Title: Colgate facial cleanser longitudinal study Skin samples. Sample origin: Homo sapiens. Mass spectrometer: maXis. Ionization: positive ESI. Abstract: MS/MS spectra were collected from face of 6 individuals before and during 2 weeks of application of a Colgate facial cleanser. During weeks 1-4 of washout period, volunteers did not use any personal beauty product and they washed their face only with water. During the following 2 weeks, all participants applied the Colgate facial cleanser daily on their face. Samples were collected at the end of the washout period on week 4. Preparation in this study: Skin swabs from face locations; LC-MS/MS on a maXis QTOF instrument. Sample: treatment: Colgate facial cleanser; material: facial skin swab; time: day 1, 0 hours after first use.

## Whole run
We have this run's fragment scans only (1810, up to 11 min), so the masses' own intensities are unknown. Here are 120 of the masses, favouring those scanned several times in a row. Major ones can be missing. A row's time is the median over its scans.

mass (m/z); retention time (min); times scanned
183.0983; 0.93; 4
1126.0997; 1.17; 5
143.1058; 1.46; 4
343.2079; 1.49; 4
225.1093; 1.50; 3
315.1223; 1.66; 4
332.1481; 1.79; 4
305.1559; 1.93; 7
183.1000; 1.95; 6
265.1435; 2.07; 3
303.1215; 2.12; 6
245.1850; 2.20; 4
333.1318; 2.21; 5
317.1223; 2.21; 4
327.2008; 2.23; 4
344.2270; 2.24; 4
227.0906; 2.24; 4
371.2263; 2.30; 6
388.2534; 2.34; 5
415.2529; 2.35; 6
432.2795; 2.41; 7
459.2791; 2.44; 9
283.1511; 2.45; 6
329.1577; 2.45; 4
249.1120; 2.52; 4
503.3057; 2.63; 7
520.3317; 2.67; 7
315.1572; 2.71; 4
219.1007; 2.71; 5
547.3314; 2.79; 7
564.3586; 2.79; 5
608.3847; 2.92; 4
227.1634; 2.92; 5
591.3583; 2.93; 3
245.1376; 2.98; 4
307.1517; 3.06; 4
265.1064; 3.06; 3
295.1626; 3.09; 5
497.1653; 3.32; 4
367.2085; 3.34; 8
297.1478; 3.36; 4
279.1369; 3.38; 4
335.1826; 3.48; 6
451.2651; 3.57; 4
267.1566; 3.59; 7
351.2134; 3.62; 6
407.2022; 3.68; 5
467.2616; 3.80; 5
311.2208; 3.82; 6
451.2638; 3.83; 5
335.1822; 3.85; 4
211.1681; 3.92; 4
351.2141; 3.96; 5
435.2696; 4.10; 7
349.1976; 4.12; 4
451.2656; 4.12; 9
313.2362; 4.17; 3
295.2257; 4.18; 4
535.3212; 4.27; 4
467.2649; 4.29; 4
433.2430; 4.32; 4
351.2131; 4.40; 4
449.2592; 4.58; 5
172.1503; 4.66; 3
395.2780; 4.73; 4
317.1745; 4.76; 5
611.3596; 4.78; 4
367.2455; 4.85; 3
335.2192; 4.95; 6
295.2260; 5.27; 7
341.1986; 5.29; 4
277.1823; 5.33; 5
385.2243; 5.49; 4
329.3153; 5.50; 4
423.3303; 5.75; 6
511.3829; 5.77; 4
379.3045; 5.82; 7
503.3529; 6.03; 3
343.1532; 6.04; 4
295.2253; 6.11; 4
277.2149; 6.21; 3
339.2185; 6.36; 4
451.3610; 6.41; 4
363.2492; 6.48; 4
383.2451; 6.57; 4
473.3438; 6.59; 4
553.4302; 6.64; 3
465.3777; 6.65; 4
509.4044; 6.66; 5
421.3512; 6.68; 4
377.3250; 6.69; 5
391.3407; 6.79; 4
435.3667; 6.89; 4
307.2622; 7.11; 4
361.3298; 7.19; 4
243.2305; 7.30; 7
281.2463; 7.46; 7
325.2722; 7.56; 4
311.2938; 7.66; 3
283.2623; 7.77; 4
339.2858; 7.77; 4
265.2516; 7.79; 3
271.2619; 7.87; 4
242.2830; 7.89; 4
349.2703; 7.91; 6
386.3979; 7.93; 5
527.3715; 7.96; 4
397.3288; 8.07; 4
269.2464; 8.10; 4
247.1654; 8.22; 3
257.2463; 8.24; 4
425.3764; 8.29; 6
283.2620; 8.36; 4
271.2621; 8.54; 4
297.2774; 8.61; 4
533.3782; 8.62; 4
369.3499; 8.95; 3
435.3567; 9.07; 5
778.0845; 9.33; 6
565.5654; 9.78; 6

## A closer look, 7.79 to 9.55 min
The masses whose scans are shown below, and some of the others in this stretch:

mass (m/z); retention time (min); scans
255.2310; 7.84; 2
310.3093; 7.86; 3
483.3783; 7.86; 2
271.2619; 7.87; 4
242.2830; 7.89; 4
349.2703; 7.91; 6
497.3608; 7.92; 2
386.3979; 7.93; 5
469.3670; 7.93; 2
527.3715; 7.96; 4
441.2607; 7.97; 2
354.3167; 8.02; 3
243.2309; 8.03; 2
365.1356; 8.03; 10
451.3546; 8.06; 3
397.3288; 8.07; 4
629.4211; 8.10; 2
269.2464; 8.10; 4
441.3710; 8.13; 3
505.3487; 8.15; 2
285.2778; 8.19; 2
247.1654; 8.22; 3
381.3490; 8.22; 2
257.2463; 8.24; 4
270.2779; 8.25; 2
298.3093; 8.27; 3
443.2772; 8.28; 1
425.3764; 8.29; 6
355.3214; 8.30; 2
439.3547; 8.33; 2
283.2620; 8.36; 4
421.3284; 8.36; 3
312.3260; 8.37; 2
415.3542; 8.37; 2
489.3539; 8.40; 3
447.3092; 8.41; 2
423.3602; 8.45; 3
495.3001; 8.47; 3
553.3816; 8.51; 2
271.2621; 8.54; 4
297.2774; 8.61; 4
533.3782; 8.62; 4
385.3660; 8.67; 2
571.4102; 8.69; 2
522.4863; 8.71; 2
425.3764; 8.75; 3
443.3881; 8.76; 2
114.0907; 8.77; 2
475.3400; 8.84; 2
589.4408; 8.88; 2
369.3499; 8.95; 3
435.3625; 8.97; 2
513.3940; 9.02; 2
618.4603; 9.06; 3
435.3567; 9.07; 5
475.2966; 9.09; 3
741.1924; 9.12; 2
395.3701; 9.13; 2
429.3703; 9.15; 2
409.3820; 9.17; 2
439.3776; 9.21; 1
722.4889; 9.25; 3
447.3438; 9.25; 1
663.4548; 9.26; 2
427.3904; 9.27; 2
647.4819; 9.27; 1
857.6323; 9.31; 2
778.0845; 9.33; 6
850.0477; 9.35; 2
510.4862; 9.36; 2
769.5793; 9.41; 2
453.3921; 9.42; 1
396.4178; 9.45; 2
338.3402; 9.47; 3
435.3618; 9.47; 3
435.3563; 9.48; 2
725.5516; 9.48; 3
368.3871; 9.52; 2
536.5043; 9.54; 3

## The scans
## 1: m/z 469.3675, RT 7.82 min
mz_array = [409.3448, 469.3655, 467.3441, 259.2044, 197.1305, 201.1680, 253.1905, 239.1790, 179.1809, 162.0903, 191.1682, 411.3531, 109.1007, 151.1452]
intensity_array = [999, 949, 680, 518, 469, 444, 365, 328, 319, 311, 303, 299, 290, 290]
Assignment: Ion formula probably C31H49O3+. Much of the strong signal is not assigned to this ion.

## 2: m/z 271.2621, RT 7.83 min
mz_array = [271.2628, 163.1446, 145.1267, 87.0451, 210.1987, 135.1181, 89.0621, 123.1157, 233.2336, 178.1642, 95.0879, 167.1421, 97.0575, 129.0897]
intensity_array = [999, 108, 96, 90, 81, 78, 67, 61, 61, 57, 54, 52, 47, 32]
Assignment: Ion C17H35O2+, likely [M+H]+ of C17H34O2; structure open.

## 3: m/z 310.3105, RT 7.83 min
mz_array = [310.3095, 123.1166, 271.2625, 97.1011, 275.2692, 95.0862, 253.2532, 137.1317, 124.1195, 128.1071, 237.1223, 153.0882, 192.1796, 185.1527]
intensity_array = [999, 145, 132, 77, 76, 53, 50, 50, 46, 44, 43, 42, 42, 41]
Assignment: Ion formula probably C20H40NO+.

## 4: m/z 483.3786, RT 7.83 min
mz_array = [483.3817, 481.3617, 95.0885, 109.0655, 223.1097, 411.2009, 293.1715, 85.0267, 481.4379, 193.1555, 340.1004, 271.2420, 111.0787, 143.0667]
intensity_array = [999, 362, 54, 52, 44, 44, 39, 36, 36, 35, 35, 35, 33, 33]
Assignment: Ion formula probably C30H52NaO3+. This scan alone may not settle the call.

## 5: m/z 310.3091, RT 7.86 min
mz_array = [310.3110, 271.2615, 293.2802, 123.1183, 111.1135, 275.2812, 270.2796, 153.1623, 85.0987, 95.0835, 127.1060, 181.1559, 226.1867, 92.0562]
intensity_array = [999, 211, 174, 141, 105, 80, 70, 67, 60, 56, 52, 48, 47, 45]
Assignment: Ion formula probably C20H40NO+.

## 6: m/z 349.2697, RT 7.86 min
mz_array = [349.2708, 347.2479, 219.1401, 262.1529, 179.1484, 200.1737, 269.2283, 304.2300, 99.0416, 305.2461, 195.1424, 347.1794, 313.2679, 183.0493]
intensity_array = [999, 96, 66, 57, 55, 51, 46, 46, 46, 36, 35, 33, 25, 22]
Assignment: Ion formula probably C20H38NaO3+. This ion alone may not settle the call.

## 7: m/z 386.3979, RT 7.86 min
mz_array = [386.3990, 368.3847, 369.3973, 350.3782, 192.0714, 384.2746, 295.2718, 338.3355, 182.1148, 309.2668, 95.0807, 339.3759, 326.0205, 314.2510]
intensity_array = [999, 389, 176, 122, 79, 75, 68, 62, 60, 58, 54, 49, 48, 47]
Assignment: Ion formula probably C24H52NO2+.

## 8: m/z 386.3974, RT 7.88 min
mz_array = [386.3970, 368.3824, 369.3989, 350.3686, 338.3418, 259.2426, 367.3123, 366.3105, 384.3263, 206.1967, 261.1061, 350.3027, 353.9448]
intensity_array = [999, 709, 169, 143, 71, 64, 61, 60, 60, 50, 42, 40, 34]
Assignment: Ion formula probably C24H52NO2+.

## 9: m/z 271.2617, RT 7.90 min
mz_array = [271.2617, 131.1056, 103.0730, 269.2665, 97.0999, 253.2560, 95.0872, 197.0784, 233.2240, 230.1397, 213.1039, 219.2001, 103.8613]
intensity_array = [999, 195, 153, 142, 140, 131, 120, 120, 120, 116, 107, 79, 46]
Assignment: Ion C17H35O2+, likely [M+H]+ of C17H34O2; structure open.

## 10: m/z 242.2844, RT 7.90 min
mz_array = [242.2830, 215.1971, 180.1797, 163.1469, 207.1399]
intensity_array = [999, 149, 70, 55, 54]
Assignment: Ion formula probably C16H36N+.

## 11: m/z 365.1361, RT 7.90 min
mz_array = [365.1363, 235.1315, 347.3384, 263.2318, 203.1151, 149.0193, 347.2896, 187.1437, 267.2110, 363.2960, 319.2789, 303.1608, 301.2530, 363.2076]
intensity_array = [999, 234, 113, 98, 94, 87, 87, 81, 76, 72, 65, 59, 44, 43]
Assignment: Ion formula probably C20H22NaO5+. This scan alone may not settle the call.

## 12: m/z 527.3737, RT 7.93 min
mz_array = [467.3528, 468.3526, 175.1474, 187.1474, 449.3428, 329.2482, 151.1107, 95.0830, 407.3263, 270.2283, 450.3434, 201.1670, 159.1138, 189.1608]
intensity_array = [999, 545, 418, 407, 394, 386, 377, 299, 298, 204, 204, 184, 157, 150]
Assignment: Ion formula probably C33H51O5+. This scan alone may not settle the call. Confidence 0.87.
Ranked candidates for C33H50O5 [M+H]+:
  COC(=O)C12CCC3(C)C(=CCC4C5(C)CCC(=O)C(C)(C)C5CCC43C)C1CC(C)(C)C(OC(C)=O)C2 0.16
  something else 0.84
Peak formulas, by exact mass:
  m/z 467.3528 C31H47O3+
  m/z 449.3428 C31H45O2+
  m/z 329.2482 C22H33O2+
  m/z 187.1474 C14H19+
  m/z 175.1474 C13H19+
  m/z 151.1107 C10H15O+

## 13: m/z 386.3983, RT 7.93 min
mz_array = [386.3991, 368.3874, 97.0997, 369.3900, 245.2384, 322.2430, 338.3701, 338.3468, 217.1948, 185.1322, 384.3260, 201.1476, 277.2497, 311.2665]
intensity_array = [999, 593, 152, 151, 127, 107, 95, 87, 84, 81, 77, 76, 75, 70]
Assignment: Ion formula probably C24H52NO2+.

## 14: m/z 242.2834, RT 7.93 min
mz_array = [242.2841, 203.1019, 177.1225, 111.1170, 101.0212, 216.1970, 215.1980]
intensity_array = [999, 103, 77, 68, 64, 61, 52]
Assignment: Ion formula probably C16H36N+.

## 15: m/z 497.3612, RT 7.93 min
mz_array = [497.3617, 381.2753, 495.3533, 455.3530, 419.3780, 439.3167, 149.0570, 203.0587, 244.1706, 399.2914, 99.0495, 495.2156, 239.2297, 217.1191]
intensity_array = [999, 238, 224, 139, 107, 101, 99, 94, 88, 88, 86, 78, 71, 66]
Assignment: Ion formula C30H50NaO4+; adduct and structure open. This scan alone may not settle the call.

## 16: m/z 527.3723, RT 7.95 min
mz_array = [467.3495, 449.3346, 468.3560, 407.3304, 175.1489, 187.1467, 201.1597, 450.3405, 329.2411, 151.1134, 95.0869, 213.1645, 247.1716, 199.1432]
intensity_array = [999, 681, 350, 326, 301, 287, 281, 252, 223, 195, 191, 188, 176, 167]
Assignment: Ion formula probably C33H51O5+. This scan alone may not settle the call.

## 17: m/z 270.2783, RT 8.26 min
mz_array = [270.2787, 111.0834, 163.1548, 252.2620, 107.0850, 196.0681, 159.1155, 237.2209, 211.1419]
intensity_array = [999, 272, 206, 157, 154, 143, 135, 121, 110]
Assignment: Ion formula C17H36NO+; adduct and structure open. This scan alone may not settle the call.

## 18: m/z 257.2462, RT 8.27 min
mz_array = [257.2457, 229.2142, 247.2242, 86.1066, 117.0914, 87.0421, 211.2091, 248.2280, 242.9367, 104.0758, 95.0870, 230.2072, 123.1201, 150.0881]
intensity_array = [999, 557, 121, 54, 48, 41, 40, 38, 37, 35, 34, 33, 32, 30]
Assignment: [M+H]+ of C16H32O2; a weak lead is Ethyl myristate, CCCCCCCCCCCCCC(=O)OCC or something close to it. This scan alone may not settle the call. Confidence 0.57.
Peak formulas, by exact mass:
  m/z 257.2457 C16H33O2+ (precursor)
  m/z 229.2142 C14H29O2+
  m/z 117.0914 C6H13O2+

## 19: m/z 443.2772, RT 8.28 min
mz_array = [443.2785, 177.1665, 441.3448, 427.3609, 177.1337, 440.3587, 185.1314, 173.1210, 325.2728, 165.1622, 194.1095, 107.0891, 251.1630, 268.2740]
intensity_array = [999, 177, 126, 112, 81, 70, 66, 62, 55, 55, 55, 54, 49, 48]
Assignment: Ion formula probably C25H40NaO5+. This ion alone may not settle the call.

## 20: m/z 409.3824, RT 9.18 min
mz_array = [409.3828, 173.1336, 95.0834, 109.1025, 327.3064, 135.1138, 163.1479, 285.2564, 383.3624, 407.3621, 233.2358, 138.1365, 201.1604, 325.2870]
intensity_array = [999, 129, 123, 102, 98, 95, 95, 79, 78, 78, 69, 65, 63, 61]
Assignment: Ion formula probably C30H49+.

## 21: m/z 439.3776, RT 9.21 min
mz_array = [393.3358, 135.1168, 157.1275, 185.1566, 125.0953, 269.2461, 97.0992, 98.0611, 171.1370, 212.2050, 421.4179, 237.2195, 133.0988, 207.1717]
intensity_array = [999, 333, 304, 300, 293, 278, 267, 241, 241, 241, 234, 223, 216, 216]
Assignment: Ion formula probably C27H51O4+. Much of the strong signal is not assigned to this ion.

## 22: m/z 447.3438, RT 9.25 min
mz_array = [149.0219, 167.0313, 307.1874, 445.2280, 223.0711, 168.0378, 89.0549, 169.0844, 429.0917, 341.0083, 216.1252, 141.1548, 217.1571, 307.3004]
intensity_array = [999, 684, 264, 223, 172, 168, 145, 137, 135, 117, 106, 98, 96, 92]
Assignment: Ion C28H47O4+, likely [M+H]+ of C28H46O4; structure open.

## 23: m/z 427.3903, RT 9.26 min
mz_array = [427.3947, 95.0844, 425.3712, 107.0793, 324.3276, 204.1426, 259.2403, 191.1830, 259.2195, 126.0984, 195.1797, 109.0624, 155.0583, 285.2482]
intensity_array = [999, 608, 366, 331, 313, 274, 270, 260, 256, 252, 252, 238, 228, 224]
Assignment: Ion formula C30H51O+; adduct and structure open. This scan alone may not settle the call. Much of the strong signal is not assigned to this ion.

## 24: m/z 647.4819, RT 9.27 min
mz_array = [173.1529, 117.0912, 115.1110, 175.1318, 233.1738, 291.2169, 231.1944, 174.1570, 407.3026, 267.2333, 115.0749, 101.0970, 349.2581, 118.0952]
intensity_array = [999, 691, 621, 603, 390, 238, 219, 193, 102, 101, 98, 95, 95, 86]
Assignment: Small ions: 101.0970 C6H13O+.

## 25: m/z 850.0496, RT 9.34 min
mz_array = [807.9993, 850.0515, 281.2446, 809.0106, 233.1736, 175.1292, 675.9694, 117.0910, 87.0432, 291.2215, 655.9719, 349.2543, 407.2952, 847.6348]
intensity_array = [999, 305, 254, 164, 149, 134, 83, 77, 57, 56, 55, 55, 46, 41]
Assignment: Neutral losses: C3H6 to 807.9993. Small ions: 87.0432 C4H7O2+.

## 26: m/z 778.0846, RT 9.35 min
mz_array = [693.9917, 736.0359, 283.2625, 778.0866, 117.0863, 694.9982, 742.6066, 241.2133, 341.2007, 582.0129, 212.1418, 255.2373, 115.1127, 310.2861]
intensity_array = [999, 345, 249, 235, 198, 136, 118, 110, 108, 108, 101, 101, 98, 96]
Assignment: Neutral losses: C3H6 to 736.0359. Small ions: 115.1127 C7H15O+.

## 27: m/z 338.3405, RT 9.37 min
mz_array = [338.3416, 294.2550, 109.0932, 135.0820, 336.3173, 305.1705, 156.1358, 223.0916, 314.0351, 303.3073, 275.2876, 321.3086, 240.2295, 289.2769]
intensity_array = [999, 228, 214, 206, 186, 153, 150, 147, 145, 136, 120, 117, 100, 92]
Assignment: Ion formula C22H44NO+; adduct and structure open. This scan alone may not settle the call.

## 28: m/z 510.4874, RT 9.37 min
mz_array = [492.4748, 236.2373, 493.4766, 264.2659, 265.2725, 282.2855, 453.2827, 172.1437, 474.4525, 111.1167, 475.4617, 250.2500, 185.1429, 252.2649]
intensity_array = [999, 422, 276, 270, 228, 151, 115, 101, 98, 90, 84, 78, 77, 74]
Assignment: Likely the lipid Cer 32:1;O2 (C32H63NO3, [M+H]+). This scan alone may not settle the call. Confidence 0.70.
Peak formulas, by exact mass:
  m/z 492.4748 C32H62NO2+
  m/z 264.2659 C18H34N+
  m/z 236.2373 C16H30N+
  m/z 111.1167 C8H15+

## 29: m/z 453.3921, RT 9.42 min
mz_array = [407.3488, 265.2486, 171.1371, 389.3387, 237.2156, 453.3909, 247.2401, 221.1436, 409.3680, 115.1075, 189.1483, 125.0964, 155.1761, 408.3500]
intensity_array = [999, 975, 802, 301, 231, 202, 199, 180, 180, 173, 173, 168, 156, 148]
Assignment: Ion C28H53O4+, likely [M+H]+ of C28H52O4; structure open. Confidence 0.82. Likely class: Fatty Acyls.
Ranked candidates for C28H52O4 [M+H]+:
  CCCCCCCCC=CCCCCCCCC(=O)OCCCCCCCC(=O)OCC (in silico) 0.05
  7-[(Z)-octadec-9-enoyl]oxydecanoic acid, CCCCCCCCC=CCCCCCCCC(=O)OC(CCC)CCCCCC(=O)O 0.03
  CCCCCCCCC=CCCCCCCCC(=O)OC(CCCCCC)CC(=O)OC (in silico) 0.03
  something else 0.89
Peak formulas, by exact mass:
  m/z 453.3909 C28H53O4+ (precursor)
  m/z 409.3680 C26H49O3+
  m/z 407.3488 C26H47O3+
  m/z 389.3387 C26H45O2+
  m/z 247.2401 C18H31+
  m/z 189.1483 C10H21O3+
  m/z 171.1371 C10H19O2+
  m/z 125.0964 C8H13O+

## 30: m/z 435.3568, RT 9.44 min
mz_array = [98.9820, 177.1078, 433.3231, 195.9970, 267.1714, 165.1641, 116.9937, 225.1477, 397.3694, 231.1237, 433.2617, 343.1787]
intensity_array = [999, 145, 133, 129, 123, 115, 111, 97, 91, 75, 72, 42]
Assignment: Ion formula C24H52O4P+; adduct and structure open. This scan alone may not settle the call. Much of the strong signal is not assigned to this ion.

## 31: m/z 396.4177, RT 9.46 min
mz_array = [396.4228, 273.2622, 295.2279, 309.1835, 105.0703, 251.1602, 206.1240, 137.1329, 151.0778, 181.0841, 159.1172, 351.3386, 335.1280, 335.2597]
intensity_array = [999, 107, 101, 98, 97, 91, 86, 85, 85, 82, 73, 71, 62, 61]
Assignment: Ion formula probably C26H54NO+. This scan alone may not settle the call.

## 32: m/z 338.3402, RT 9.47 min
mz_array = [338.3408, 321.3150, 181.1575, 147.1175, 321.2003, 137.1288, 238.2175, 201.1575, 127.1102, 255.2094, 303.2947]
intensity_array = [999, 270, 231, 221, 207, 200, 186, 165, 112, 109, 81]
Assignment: Ion C22H44NO+, likely [M+H]+ of C22H43NO; structure open. Confidence 0.74.
Peak formulas, by exact mass:
  m/z 338.3408 C22H44NO+ (precursor)
  m/z 321.3150 C22H41O+
  m/z 238.2175 C15H28NO+
  m/z 181.1575 C12H21O+
  m/z 147.1175 C11H15+

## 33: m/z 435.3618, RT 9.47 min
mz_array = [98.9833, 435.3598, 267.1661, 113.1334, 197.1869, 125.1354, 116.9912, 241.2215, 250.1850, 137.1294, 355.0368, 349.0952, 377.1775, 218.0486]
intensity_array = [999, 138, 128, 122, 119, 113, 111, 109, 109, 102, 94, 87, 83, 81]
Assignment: Ion formula probably C24H52O4P+. Confidence 0.86.
Ranked candidates for C24H51O4P [M+H]+:
  Tris(2-ethylhexyl)phosphate, CCCCC(CC)COP(=O)(OCC(CC)CCCC)OCC(CC)CCCC 0.34
  didodecyl hydrogen phosphate, CCCCCCCCCCCCOP(=O)(O)OCCCCCCCCCCCC 0.03
  something else 0.63
Peak formulas, by exact mass:
  m/z 435.3598 C24H52O4P+ (precursor)
  m/z 113.1334 C8H17+
  m/z 98.9833 H4O4P+

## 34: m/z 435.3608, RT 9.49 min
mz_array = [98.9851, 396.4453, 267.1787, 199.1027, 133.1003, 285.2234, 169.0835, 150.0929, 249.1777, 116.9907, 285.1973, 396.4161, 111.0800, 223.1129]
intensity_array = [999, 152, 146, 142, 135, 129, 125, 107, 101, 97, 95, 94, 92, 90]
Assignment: Ion formula C24H52O4P+; adduct and structure open. This scan alone may not settle the call. Confidence 0.92.
Ranked candidates for C24H51O4P [M+H]+:
  Tris(2-ethylhexyl)phosphate, CCCCC(CC)COP(=O)(OCC(CC)CCCC)OCC(CC)CCCC 0.27
  didodecyl hydrogen phosphate, CCCCCCCCCCCCOP(=O)(O)OCCCCCCCCCCCC 0.05
  trioctyl phosphate, CCCCCCCCOP(=O)(OCCCCCCCC)OCCCCCCCC 0.03
  something else 0.65
Peak formulas, by exact mass:
  m/z 133.1003 C10H13+
  m/z 111.0800 C7H11O+
  m/z 98.9851 H4O4P+

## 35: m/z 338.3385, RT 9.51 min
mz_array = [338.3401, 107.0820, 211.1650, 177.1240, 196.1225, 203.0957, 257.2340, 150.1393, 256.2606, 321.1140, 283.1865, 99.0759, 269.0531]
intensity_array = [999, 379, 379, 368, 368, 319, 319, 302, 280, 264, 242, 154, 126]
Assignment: Ion formula probably C22H44NO+. This scan alone may not settle the call.

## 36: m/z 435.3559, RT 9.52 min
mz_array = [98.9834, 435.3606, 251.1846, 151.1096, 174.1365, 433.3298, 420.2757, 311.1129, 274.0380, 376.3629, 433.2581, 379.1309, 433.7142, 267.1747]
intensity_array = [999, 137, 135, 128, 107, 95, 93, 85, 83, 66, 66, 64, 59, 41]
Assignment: Ion formula C24H52O4P+; adduct and structure open. This scan alone may not settle the call. Confidence 0.92.
Ranked candidates for C24H51O4P [M+H]+:
  Tris(2-ethylhexyl)phosphate, CCCCC(CC)COP(=O)(OCC(CC)CCCC)OCC(CC)CCCC 0.27
  didodecyl hydrogen phosphate, CCCCCCCCCCCCOP(=O)(O)OCCCCCCCCCCCC 0.05
  trioctyl phosphate, CCCCCCCCOP(=O)(OCCCCCCCC)OCCCCCCCC 0.03
  something else 0.65
Peak formulas, by exact mass:
  m/z 435.3606 C24H52O4P+ (precursor)
  m/z 98.9834 H4O4P+

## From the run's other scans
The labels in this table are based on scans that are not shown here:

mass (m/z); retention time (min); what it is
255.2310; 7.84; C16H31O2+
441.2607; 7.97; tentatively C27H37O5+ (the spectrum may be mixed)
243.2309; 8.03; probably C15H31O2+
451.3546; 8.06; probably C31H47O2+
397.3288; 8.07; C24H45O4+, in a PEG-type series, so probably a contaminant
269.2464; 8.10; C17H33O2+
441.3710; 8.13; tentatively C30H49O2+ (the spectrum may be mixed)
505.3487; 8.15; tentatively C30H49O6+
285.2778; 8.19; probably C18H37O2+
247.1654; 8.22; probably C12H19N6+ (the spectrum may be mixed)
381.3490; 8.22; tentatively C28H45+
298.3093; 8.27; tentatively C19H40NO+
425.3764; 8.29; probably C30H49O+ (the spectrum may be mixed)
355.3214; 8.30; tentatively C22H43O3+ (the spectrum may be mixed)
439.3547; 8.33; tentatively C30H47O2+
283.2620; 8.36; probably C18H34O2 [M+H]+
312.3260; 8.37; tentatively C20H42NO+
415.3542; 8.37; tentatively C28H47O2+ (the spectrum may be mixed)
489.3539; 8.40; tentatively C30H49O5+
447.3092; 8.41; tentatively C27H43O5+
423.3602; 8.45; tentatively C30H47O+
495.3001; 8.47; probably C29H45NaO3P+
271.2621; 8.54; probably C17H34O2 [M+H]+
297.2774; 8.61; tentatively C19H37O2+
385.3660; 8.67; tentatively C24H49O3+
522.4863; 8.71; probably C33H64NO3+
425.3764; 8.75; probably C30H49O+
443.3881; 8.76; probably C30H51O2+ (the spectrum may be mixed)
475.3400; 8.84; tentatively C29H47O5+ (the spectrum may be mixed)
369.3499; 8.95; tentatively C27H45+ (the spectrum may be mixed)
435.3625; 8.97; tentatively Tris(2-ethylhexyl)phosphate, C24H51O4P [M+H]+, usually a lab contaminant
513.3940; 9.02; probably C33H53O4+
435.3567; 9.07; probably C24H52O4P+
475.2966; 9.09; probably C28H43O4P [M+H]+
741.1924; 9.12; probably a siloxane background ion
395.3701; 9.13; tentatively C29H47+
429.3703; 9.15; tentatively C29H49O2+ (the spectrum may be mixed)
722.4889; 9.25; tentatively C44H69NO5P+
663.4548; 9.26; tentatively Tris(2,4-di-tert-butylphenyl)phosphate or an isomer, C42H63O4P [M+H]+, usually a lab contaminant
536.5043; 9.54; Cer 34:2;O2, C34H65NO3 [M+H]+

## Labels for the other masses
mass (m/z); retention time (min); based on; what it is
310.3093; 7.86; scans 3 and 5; tentatively C20H40NO+
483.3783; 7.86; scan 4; tentatively C30H52NaO3+
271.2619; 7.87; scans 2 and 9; probably C17H34O2 [M+H]+
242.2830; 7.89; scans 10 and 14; tentatively C16H36N+
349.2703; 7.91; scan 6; tentatively C20H38NaO3+
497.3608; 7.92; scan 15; probably C30H50NaO4+
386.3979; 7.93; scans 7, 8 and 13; tentatively C24H52NO2+
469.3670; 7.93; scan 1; tentatively C31H49O3+ (the spectrum may be mixed)
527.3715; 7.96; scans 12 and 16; tentatively C33H51O5+
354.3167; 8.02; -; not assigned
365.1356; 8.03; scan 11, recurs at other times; tentatively C20H22NaO5+ (perhaps background, or a peak's tail)
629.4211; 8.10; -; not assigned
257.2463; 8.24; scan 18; tentatively Ethyl myristate or an isomer, C16H32O2 [M+H]+
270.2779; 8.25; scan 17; probably C17H36NO+
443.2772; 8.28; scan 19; tentatively C25H40NaO5+
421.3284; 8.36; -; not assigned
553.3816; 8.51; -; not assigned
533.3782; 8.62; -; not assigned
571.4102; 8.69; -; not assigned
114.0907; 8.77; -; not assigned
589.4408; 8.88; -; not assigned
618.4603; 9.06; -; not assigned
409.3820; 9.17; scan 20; tentatively C30H49+
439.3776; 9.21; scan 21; tentatively C27H51O4+ (the spectrum may be mixed)
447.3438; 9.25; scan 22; probably C28H46O4 [M+H]+
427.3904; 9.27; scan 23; probably C30H51O+ (the spectrum may be mixed)
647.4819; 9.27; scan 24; not assigned
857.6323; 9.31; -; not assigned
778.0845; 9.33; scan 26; not assigned
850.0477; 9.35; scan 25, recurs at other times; not assigned (perhaps background, or a peak's tail)
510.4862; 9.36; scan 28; likely Cer 32:1;O2, C32H63NO3 [M+H]+
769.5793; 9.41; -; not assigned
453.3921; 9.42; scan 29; probably C28H52O4 [M+H]+
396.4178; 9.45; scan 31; tentatively C26H54NO+
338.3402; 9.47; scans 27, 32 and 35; probably C22H43NO [M+H]+
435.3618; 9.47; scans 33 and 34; tentatively C24H52O4P+
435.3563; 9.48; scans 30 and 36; probably C24H52O4P+ (the spectrum may be mixed)
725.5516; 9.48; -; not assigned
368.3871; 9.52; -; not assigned